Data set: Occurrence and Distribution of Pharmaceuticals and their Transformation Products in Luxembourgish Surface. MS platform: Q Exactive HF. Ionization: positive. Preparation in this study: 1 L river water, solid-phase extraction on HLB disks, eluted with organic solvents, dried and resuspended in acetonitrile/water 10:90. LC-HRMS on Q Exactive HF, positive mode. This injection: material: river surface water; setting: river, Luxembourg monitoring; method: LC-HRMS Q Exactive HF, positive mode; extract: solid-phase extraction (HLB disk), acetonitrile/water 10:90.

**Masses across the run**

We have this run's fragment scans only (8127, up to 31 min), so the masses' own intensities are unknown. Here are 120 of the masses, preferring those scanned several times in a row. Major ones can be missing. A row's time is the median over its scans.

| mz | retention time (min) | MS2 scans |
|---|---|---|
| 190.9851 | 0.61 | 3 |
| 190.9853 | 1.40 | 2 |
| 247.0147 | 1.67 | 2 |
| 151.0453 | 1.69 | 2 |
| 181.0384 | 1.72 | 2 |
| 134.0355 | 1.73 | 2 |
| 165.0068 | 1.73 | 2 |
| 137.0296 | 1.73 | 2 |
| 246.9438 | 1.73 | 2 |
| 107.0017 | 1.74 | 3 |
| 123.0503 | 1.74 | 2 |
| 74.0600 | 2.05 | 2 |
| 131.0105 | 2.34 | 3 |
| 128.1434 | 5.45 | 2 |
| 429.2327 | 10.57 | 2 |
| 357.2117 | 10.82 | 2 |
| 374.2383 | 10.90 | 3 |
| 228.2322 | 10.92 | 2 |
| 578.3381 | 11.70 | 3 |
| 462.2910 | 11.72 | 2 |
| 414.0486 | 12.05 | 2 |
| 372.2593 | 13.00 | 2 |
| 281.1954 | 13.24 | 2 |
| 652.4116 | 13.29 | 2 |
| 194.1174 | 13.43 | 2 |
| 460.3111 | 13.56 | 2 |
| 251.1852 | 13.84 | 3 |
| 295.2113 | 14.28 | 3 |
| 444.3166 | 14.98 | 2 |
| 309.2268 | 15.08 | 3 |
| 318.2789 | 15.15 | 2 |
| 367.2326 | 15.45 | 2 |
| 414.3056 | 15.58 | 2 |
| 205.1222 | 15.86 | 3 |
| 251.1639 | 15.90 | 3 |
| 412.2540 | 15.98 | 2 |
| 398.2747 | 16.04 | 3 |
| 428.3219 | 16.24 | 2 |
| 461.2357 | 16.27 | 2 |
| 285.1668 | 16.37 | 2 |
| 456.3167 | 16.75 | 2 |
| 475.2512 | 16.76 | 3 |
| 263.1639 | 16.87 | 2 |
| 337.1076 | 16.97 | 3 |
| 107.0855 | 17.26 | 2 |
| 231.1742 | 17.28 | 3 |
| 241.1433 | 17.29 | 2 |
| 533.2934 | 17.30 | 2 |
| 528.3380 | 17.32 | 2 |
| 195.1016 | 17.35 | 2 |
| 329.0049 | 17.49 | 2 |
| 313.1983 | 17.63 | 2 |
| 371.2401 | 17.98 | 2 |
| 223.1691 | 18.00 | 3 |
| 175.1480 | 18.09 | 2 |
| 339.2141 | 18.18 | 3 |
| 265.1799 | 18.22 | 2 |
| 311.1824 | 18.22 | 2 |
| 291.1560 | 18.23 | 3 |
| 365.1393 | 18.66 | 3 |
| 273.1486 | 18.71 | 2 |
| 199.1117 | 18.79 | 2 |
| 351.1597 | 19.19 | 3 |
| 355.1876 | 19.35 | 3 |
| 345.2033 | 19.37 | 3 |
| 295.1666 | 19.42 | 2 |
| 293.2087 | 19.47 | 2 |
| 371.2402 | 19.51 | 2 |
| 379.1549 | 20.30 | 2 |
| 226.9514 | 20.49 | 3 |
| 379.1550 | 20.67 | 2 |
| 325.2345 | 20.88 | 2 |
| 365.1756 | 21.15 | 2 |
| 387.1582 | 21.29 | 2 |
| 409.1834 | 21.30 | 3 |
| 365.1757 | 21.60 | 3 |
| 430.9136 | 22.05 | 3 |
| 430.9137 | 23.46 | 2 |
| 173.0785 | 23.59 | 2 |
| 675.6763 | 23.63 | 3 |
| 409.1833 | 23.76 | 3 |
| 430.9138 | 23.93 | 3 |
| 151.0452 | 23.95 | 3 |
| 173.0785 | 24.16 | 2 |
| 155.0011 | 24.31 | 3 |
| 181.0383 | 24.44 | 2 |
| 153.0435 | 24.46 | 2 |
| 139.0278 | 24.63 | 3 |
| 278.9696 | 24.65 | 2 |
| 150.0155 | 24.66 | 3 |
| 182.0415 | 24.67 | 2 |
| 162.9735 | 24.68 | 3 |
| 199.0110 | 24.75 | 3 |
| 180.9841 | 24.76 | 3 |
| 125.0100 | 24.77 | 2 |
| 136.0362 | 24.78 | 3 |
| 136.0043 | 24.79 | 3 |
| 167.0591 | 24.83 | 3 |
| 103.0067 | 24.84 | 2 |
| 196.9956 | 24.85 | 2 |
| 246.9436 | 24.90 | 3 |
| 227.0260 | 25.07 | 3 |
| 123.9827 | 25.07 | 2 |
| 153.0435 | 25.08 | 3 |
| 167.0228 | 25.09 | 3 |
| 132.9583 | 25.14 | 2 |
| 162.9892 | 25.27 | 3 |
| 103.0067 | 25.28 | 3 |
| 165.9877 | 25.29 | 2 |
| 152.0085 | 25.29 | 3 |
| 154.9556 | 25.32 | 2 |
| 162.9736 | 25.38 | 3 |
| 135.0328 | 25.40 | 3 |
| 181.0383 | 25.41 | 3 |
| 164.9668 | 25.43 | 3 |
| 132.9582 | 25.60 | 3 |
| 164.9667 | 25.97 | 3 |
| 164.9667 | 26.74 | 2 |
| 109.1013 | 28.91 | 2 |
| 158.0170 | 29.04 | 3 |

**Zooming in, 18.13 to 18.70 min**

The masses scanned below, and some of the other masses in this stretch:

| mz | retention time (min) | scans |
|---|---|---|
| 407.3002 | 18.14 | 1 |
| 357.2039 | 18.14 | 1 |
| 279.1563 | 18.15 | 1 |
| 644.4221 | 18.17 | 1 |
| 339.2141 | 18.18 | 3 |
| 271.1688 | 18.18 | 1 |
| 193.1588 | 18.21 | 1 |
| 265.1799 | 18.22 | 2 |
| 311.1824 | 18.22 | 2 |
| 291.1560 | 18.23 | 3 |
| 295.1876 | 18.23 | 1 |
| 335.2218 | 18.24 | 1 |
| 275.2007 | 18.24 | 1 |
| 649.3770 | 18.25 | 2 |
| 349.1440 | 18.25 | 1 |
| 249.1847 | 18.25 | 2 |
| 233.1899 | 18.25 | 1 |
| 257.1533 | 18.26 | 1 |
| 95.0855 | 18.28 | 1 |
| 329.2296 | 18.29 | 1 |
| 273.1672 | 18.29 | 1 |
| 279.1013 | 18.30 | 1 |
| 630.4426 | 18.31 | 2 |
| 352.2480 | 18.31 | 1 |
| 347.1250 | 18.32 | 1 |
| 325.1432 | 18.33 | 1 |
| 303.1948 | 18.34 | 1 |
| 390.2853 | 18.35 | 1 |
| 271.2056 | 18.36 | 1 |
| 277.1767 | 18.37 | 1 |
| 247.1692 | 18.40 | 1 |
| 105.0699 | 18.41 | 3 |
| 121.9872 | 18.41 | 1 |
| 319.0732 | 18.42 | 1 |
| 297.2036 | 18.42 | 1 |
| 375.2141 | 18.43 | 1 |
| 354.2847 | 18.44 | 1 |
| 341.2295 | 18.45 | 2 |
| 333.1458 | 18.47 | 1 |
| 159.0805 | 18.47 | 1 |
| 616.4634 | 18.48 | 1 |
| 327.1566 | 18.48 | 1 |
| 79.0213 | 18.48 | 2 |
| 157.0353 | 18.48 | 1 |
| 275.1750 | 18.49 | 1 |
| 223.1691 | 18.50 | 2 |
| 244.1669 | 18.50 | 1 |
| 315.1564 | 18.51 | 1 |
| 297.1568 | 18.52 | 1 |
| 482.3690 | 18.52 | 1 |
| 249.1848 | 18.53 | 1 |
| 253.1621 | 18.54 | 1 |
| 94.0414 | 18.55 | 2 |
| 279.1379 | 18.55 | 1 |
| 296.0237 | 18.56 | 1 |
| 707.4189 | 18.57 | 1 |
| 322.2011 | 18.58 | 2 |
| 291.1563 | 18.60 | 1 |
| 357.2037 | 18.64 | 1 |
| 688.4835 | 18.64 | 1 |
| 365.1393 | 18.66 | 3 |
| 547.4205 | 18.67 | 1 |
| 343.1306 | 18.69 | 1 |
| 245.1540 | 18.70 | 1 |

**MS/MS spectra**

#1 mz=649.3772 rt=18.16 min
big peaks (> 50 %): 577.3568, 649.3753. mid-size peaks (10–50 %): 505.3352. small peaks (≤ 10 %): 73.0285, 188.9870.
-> C30H58NaO13+; most likely C30H58O13 as [M+Na]+. No structure assigned. Likely class: Carboxylic acids and derivatives.
Candidates for C30H58O13 [M+Na]+, with the chance of each:
CCCCCCCCC(=O)OCCOCCOCCOCCOCCOCCOCCOCCOCCOCCC(=O)O, p=0.12
none of these, p=0.88
Peak formulas, by exact mass:
505.3352 C24H50NaO9+
577.3568 C27H54NaO11+ loss of C3H4O2
649.3753 precursor

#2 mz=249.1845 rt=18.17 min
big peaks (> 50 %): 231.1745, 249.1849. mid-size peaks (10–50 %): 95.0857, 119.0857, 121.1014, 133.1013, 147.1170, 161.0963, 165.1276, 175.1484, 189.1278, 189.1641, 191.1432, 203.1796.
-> C16H25O2+; most likely C16H24O2 as [M+H]+. No structure assigned.
Peak formulas, by exact mass:
95.0857 C7H11+
119.0857 C9H11+
121.1014 C9H13+
133.1013 C10H13+
147.1170 C11H15+
161.0963 C11H13O+ loss of C5H12O
165.1276 C11H17O+ loss of C5H8O
175.1484 C13H19+ loss of C3H6O2
189.1278 C13H17O+ loss of C3H8O
189.1641 C14H21+ loss of C2H4O2
191.1432 C13H19O+ loss of C3H6O
203.1796 C15H23+ loss of CH2O2
231.1745 C16H23O+ loss of H2O
249.1849 precursor

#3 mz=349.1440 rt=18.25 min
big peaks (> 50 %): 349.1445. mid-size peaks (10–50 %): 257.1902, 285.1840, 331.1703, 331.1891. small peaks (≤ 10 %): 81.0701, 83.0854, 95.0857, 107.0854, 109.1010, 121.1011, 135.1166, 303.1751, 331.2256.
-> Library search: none. No formula scored well. Low-mass fragments fit 135.1166 C10H15+, 121.1011 C9H13+, 109.1010 C8H13+, 107.0854 C8H11+, 95.0857 C7H11+, 83.0854 C6H11+, 81.0701 C6H9+.

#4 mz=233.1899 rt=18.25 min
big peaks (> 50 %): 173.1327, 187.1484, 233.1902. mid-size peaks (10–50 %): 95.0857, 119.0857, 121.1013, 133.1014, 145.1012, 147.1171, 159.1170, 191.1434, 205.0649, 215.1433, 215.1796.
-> Ion formula C16H25O+; adduct and structure open.
Peak formulas, by exact mass:
95.0857 C7H11+
119.0857 C9H11+
121.1013 C9H13+
133.1014 C10H13+
145.1012 C11H13+ loss of C5H12O
147.1171 C11H15+ loss of C5H10O
159.1170 C12H15+ loss of C4H10O
173.1327 C13H17+ loss of C3H8O
187.1484 C14H19+ loss of C2H6O
191.1434 C13H19O+ loss of C3H6
215.1796 C16H23+ loss of H2O
233.1902 precursor

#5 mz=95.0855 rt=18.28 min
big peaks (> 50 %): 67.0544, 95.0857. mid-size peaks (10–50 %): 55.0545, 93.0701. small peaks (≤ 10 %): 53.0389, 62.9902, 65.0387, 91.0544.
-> Ion formula C7H11+; adduct and structure open.
Peak formulas, by exact mass:
55.0545 C4H7+ loss of C3H4
65.0387 C5H5+ loss of C2H6
67.0544 C5H7+ loss of C2H4
95.0857 precursor

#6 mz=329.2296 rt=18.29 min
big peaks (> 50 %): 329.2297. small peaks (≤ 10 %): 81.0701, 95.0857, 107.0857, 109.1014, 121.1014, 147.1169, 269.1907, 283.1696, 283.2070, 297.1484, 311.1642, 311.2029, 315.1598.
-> Best ion formula, uncertain: C16H34NaO5+. This ion alone may not settle the call.

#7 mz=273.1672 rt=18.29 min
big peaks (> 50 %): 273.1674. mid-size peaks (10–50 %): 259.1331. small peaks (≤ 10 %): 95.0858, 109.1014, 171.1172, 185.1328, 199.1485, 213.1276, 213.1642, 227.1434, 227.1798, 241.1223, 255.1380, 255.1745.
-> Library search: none. No formula scored well. Low-mass fragments fit 171.1172 C13H15+, 109.1014 C8H13+, 95.0858 C7H11+.

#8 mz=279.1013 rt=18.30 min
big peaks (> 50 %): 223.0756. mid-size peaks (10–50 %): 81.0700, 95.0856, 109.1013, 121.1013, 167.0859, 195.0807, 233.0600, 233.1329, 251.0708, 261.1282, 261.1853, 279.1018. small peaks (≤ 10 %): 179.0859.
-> Best ion formula, uncertain: C18H15O3+. This scan alone may not settle the call.
Peak formulas, by exact mass:
81.0700 C6H9+
167.0859 C13H11+
179.0859 C14H11+
195.0807 C14H11O+ loss of C4H4O2
223.0756 C15H11O2+ loss of C3H4O
233.0600 C16H9O2+ loss of C2H6O
251.0708 C16H11O3+ loss of C2H4
279.1018 precursor

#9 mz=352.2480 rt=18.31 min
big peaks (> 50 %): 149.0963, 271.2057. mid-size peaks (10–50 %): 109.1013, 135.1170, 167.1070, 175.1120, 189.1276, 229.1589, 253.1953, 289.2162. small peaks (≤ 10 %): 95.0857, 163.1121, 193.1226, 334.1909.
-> C20H34NO4+; most likely C20H30O4 as [M+NH4]+. No structure assigned. Likely class: Prenol lipids.
Peak formulas, by exact mass:
95.0857 C7H11+
109.1013 C8H13+
135.1170 C10H15+
149.0963 C10H13O+
163.1121 C11H15O+
167.1070 C10H15O2+
175.1120 C12H15O+
189.1276 C13H17O+
193.1226 C12H17O2+
253.1953 C19H25+
271.2057 C19H27O+
289.2162 C19H29O2+ loss of CH5NO2

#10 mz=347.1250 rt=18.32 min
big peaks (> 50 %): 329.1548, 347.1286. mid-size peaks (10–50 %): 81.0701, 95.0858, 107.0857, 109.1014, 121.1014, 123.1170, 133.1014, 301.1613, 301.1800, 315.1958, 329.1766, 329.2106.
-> Ion formula C20H20NaO4+; adduct and structure open. This ion alone may not settle the call.

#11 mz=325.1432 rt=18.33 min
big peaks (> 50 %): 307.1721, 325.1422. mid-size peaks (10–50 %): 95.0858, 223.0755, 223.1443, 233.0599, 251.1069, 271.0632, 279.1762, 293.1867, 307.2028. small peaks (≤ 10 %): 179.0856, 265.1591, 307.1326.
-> Ion formula C20H21O4+; adduct and structure open. This scan alone may not settle the call.

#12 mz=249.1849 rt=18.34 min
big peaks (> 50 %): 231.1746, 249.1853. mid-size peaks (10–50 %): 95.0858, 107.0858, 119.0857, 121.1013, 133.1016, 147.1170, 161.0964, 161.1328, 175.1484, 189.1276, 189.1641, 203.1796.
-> C16H25O2+; most likely C16H24O2 as [M+H]+. No structure assigned.
Peak formulas, by exact mass:
95.0858 C7H11+
107.0858 C8H11+
119.0857 C9H11+
121.1013 C9H13+
133.1016 C10H13+
147.1170 C11H15+
161.0964 C11H13O+ loss of C5H12O
161.1328 C12H17+ loss of C4H8O2
175.1484 C13H19+ loss of C3H6O2
189.1276 C13H17O+ loss of C3H8O
189.1641 C14H21+ loss of C2H4O2
203.1796 C15H23+ loss of CH2O2
231.1746 C16H23O+ loss of H2O
249.1853 precursor

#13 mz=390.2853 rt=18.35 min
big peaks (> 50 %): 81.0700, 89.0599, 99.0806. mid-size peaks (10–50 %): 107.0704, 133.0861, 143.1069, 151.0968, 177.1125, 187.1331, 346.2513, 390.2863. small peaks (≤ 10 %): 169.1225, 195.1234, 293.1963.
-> Tentatively 2,5,8,15,18,21-hexaoxatricyclo[20.4.0.09,14]hexacosane, C1CCC2OCCOCCOC3CCCCC3OCCOCCOC2C1 (C20H36O6, [M+NH4]+). Likely class: Organooxygen compounds.
Candidates for C20H36O6 [M+NH4]+, with the chance of each:
2,5,8,15,18,21-hexaoxatricyclo[20.4.0.09,14]hexacosane, C1CCC2OCCOCCOC3CCCCC3OCCOCCOC2C1, p=0.53
2,5,8,14,17,20-hexaoxatricyclo[19.3.1.19,13]hexacosane, C1CC2CC(C1)OCCOCCOC1CCCC(C1)OCCOCCO2, p=0.08
none of these, p=0.39
Peak formulas, by exact mass:
81.0700 C6H9+
89.0599 C4H9O2+
99.0806 C6H11O+
107.0704 C4H11O3+
133.0861 C6H13O3+
143.1069 C8H15O2+
151.0968 C6H15O4+
169.1225 C10H17O2+
177.1125 C8H17O4+
187.1331 C10H19O3+
195.1234 C8H19O5+
293.1963 C14H29O6+ loss of C6H11N
390.2863 precursor

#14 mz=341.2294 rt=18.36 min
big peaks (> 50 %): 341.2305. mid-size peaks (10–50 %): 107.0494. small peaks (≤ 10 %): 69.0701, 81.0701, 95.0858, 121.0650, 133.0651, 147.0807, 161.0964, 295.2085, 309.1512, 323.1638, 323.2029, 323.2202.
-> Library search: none. No formula scored well. Precursor loses H2O to 323.2202. Low-mass fragments fit 121.0650 C8H9O+, 107.0494 C7H7O+, 95.0858 C7H11+, 81.0701 C6H9+, 69.0701 C5H9+.

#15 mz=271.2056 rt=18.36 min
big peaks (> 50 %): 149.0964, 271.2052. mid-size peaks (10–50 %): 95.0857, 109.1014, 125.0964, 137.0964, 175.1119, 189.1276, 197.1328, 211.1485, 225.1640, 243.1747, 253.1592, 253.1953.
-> Ion formula C19H27O+; adduct and structure open.
Peak formulas, by exact mass:
95.0857 C7H11+
109.1014 C8H13+
125.0964 C8H13O+
137.0964 C9H13O+
149.0964 C10H13O+
175.1119 C12H15O+ loss of C7H12
189.1276 C13H17O+ loss of C6H10
197.1328 C15H17+ loss of C4H10O
211.1485 C16H19+ loss of C3H8O
225.1640 C17H21+ loss of C2H6O
243.1747 C17H23O+ loss of C2H4
253.1953 C19H25+ loss of H2O
271.2052 precursor

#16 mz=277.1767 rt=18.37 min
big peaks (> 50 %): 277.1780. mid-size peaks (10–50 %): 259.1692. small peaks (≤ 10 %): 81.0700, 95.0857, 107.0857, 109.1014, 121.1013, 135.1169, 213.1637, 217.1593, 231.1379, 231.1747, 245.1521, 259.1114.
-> Best ion formula, uncertain: C15H26NaO3+.
Peak formulas, by exact mass:
81.0700 C6H9+
95.0857 C7H11+
107.0857 C8H11+
109.1014 C8H13+
121.1013 C9H13+
135.1169 C10H15+
217.1593 C15H21O+
245.1521 C14H22NaO2+ loss of CH4O
277.1780 precursor

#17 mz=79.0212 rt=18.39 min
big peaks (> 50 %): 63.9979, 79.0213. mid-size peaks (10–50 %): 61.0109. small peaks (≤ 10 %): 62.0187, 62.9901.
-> [M+H]+ of C2H6OS: Dimethyl sulfoxide, C[S+](C)[O-].
Candidates for C2H6OS [M+H]+, with the chance of each:
Dimethyl sulfoxide, C[S+](C)[O-], p=0.90
none of these, p=0.10
Peak formulas, by exact mass:
61.0109 C2H5S+ loss of H2O
79.0213 precursor

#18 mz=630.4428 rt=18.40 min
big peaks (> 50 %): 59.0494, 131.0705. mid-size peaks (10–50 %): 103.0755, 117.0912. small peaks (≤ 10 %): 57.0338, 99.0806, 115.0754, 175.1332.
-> C30H64NO12+; most likely C30H60O12 as [M+NH4]+. No structure assigned.
Candidates for C30H60O12 [M+NH4]+, with the chance of each:
CC(O)COC(C)COC(C)COC(C)COC(C)COC(C)COC(C)COC(C)COC(C)COC(C)C(=O)O (in silico), p=0.11
CC(O)COC(C)COC(C)COC(C)COC(C)COC(C)COC(C)COC(C)COC(C)COCCC(=O)O, p=0.04
none of these, p=0.85
Peak formulas, by exact mass:
59.0494 C3H7O+
103.0755 C5H11O2+
117.0912 C6H13O2+
131.0705 C6H11O3+

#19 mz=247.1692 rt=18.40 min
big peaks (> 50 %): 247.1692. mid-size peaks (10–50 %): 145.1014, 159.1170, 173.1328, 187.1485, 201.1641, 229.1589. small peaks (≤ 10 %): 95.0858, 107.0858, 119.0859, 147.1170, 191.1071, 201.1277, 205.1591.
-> Ion formula C16H23O2+; adduct and structure open.
Peak formulas, by exact mass:
95.0858 C7H11+
107.0858 C8H11+
119.0859 C9H11+
145.1014 C11H13+
147.1170 C11H15+
159.1170 C12H15+ loss of C4H8O2
173.1328 C13H17+ loss of C3H6O2
187.1485 C14H19+ loss of C2H4O2
191.1071 C12H15O2+ loss of C4H8
201.1277 C14H17O+ loss of C2H6O
201.1641 C15H21+ loss of CH2O2
205.1591 C14H21O+ loss of C2H2O
229.1589 C16H21O+ loss of H2O
247.1692 precursor

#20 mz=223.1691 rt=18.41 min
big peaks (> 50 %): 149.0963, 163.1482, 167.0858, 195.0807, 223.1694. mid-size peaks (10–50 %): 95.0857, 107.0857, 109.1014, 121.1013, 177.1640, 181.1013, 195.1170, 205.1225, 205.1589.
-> Best ion formula, uncertain: C14H23O2+.
Peak formulas, by exact mass:
95.0857 C7H11+
107.0857 C8H11+
109.1014 C8H13+
121.1013 C9H13+
149.0963 C10H13O+ loss of C4H10O
163.1482 C12H19+ loss of C2H4O2
177.1640 C13H21+ loss of CH2O2
205.1589 C14H21O+ loss of H2O
223.1694 precursor

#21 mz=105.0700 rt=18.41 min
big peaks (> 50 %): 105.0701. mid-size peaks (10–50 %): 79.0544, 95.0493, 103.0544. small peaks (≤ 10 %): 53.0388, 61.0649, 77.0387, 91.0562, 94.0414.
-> Ion formula C8H9+; adduct and structure open.

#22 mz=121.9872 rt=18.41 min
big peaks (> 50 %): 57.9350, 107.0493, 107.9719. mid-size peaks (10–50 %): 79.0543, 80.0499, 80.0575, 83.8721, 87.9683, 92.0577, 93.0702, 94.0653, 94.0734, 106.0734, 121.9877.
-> Reads as inorganic or metal-containing ion. This scan alone may not settle the call.

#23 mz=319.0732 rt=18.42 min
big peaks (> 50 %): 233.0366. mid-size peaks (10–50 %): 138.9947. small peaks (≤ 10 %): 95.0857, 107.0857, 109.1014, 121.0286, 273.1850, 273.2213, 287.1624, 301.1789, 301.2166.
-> [M+H]+ of C17H15ClO4: Fenofibric acid, CC(C)(Oc1ccc(C(=O)c2ccc(Cl)cc2)cc1)C(=O)O. Likely class: Benzene and substituted derivatives.
Candidates for C17H15ClO4 [M+H]+, with the chance of each:
Fenofibric acid, CC(C)(Oc1ccc(C(=O)c2ccc(Cl)cc2)cc1)C(=O)O, p=0.92
none of these, p=0.08
Peak formulas, by exact mass:
121.0286 C7H5O2+
138.9947 C7H4ClO+
233.0366 C13H10ClO2+ loss of C4H6O2

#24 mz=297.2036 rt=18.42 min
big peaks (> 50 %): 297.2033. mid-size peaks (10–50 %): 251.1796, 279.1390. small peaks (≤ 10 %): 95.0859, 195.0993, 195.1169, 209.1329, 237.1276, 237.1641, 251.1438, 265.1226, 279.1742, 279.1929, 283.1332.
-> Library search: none. No formula scored well. Precursor loses H2O to 279.1929. Low-mass fragments fit 95.0859 C7H11+.

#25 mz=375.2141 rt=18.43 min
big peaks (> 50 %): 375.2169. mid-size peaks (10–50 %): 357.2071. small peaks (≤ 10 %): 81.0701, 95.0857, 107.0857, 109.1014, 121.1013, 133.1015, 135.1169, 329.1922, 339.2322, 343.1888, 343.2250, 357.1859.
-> C17H36KO6+; most likely C17H36O6 as [M+K]+. No structure assigned. Likely class: Organooxygen compounds. This ion alone may not settle the call.
Peak formulas, by exact mass:
81.0701 C6H9+
95.0857 C7H11+
107.0857 C8H11+
109.1014 C8H13+
121.1013 C9H13+
133.1015 C10H13+
135.1169 C10H15+
343.1888 C16H32KO5+ loss of CH4O
375.2169 precursor

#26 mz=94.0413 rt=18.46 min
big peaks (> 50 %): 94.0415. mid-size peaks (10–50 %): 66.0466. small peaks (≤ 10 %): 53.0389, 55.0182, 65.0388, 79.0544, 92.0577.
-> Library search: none. No formula scored well. Precursor loses CO to 66.0466. Low-mass fragments fit 65.0388 C5H5+, 55.0182 C3H3O+, 53.0389 C4H5+.

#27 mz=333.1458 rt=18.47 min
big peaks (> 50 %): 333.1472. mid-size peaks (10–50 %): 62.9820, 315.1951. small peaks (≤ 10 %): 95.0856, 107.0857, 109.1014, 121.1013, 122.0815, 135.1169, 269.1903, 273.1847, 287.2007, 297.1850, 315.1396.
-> Ion formula C20H22NaO3+; adduct and structure open. This ion alone may not settle the call.

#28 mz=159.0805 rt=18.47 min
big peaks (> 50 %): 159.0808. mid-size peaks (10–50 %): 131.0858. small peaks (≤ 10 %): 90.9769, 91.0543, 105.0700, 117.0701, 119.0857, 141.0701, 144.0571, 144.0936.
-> Ion formula C11H11O+; adduct and structure open.
Peak formulas, by exact mass:
105.0700 C8H9+ loss of C3H2O
117.0701 C9H9+ loss of C2H2O
131.0858 C10H11+ loss of CO
141.0701 C11H9+ loss of H2O
144.0571 C10H8O+•
159.0808 precursor

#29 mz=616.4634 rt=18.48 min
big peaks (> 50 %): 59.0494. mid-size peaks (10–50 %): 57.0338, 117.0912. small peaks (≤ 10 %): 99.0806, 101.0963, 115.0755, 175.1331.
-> [M+NH4]+ of C30H62O11, probably PPG (10), CC(O)COC(C)COC(C)COC(C)COC(C)COC(C)COC(C)COC(C)COC(C)COC(C)CO. Likely class: Organooxygen compounds.
Candidates for C30H62O11 [M+NH4]+, with the chance of each:
PPG (10), CC(O)COC(C)COC(C)COC(C)COC(C)COC(C)COC(C)COC(C)COC(C)COC(C)CO, p=0.81
CC(O)COC(C)COC(C)COC(C)COC(C)COCC(C)OCC(C)OCC(C)OCC(C)OCC(C)O, p=0.06
none of these, p=0.13
Peak formulas, by exact mass:
57.0338 C3H5O+
59.0494 C3H7O+
115.0755 C6H11O2+
117.0912 C6H13O2+
175.1331 C9H19O3+

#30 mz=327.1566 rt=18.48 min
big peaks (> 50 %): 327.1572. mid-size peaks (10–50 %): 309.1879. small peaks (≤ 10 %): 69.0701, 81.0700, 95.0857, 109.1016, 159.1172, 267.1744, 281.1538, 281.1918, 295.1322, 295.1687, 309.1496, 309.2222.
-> C18H24NaO4+; most likely C18H24O4 as [M+Na]+. No structure assigned.

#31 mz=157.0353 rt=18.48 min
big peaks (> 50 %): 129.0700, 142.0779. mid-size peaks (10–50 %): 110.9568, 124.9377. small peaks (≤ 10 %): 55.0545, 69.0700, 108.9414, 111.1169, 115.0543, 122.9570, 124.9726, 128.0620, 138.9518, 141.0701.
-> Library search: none. No formula scored well.

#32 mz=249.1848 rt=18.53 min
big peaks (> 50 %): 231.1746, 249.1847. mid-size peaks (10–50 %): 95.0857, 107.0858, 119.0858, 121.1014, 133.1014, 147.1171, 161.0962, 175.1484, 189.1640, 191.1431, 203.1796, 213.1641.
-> Ion formula C16H25O2+; adduct and structure open.
Peak formulas, by exact mass:
95.0857 C7H11+
107.0858 C8H11+
119.0858 C9H11+
121.1014 C9H13+
133.1014 C10H13+
147.1171 C11H15+
161.0962 C11H13O+ loss of C5H12O
175.1484 C13H19+ loss of C3H6O2
189.1640 C14H21+ loss of C2H4O2
191.1431 C13H19O+ loss of C3H6O
203.1796 C15H23+ loss of CH2O2
213.1641 C16H21+ loss of 2 H2O
231.1746 C16H23O+ loss of H2O
249.1847 precursor

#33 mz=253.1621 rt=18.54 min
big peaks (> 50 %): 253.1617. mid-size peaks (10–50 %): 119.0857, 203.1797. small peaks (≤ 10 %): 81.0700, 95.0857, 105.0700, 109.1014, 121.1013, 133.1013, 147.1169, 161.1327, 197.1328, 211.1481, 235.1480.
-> Best ion formula, uncertain: C15H25OS+. This scan alone may not settle the call.
Peak formulas, by exact mass:
81.0700 C6H9+
95.0857 C7H11+
105.0700 C8H9+
109.1014 C8H13+
119.0857 C9H11+
121.1013 C9H13+
133.1013 C10H13+
147.1169 C11H15+
161.1327 C12H17+ loss of C3H8OS
203.1797 C15H23+ loss of H2OS
253.1617 precursor

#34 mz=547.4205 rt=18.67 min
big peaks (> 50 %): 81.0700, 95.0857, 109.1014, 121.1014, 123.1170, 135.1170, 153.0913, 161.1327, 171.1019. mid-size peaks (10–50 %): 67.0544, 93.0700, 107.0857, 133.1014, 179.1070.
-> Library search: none. Tentative formulas, best first: C30H59O8+ 0.84. Top candidate: [M+H]+ of C30H58O8. Under C30H59O8+: peaks explained: 179.1070 C11H15O2+, 171.1019 C9H15O3+, 161.1327 C12H17+, 153.0913 C9H13O2+, 135.1170 C10H15+, 133.1014 C10H13+, 123.1170 C9H15+, 121.1014 C9H13+, 109.1014 C8H13+, 107.0857 C8H11+, 95.0857 C7H11+, 93.0700 C7H9+, 81.0700 C6H9+, 67.0544 C5H7+.

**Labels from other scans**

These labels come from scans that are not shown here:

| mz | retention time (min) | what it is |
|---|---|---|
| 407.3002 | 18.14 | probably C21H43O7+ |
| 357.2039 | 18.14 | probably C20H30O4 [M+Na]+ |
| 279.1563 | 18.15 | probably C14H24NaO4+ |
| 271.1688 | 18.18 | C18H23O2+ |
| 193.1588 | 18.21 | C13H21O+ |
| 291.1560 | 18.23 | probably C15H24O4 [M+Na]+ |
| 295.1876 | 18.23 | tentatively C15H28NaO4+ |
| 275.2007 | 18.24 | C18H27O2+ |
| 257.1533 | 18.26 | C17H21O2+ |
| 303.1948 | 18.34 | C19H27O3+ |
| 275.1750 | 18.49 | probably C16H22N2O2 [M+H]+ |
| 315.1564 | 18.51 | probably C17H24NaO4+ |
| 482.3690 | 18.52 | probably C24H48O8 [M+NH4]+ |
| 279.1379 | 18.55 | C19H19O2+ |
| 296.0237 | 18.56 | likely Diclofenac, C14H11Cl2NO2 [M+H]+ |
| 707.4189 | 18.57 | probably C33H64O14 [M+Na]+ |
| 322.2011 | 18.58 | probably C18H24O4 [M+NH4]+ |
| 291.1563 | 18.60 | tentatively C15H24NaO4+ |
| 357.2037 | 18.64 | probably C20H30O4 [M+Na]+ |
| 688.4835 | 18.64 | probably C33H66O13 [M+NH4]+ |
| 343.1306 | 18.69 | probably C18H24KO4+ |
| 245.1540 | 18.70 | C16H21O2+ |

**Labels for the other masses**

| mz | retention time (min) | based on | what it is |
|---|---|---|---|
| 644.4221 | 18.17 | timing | probably [M+NH4]+ of the molecule that gives 649.3770 (C30H58O13) |
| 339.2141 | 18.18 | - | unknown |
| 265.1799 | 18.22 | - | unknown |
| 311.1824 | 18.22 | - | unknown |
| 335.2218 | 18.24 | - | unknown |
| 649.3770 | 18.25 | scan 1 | probably C30H58O13 [M+Na]+ |
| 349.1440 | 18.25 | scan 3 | unknown |
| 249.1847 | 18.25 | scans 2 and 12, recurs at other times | probably C16H24O2 [M+H]+ (perhaps background, or a peak's tail) |
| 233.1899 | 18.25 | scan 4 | C16H25O+ |
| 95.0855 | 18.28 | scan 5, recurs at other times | C7H11+ (perhaps background, or a peak's tail) |
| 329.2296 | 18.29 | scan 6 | tentatively C16H34NaO5+ |
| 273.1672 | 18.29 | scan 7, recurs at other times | unknown (perhaps background, or a peak's tail) |
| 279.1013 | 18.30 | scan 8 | tentatively C18H15O3+ |
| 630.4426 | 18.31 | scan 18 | probably C30H60O12 [M+NH4]+ |
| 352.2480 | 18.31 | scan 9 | probably C20H30O4 [M+NH4]+ |
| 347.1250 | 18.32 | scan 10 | probably C20H20NaO4+ |
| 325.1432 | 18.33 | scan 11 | probably C20H21O4+ |
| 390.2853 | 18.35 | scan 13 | tentatively 2,5,8,15,18,21-hexaoxatricyclo[20.4.0.09,14]hexacosane, C20H36O6 [M+NH4]+ |
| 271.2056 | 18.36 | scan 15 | C19H27O+ |
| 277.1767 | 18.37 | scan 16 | tentatively C15H26NaO3+ |
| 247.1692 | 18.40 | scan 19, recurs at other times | C16H23O2+ (perhaps background, or a peak's tail) |
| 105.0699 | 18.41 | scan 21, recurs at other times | probably C8H9+ (perhaps background, or a peak's tail) |
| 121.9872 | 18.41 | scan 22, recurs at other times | probably an inorganic or metal-containing ion (perhaps background, or a peak's tail) |
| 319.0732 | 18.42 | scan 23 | Fenofibric acid, C17H15ClO4 [M+H]+ |
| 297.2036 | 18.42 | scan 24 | unknown |
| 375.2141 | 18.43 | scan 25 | probably C17H36O6 [M+K]+ |
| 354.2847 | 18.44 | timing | probably [M+NH4]+ of the molecule that gives 375.2141 (C17H36O6) |
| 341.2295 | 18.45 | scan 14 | unknown |
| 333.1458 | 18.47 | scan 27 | probably C20H22NaO3+ |
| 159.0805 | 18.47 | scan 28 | C11H11O+ |
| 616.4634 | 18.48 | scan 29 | likely PPG (10), C30H62O11 [M+NH4]+, usually a lab contaminant |
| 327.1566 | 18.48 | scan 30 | probably C18H24O4 [M+Na]+ |
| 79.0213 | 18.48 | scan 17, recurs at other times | Dimethyl sulfoxide, C2H6OS [M+H]+, usually a lab contaminant (perhaps background, or a peak's tail) |
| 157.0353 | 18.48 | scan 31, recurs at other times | unknown (perhaps background, or a peak's tail) |
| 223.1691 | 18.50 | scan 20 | tentatively C14H23O2+ |
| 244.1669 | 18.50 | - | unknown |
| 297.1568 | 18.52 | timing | probably [M+Na]+ of the molecule that gives 275.1750 (C16H22N2O2) |
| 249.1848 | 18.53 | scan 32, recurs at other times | C16H25O2+ (perhaps background, or a peak's tail) |
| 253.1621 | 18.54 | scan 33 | tentatively C15H25OS+ |
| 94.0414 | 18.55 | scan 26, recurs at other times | unknown (perhaps background, or a peak's tail) |
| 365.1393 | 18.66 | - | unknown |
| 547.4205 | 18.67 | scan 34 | unknown |

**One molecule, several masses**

- At 18.25 min, 2 masses probably come from one molecule, C30H58O13: 649.3770 [M+Na]+ and 644.4221 [M+NH4]+.
- At 18.43 min, 2 masses probably come from one molecule, C17H36O6: 375.2141 [M+K]+ and 354.2847 [M+NH4]+.
- At 18.49 min, 2 masses probably come from one molecule, C16H22N2O2: 275.1750 [M+H]+ and 297.1568 [M+Na]+.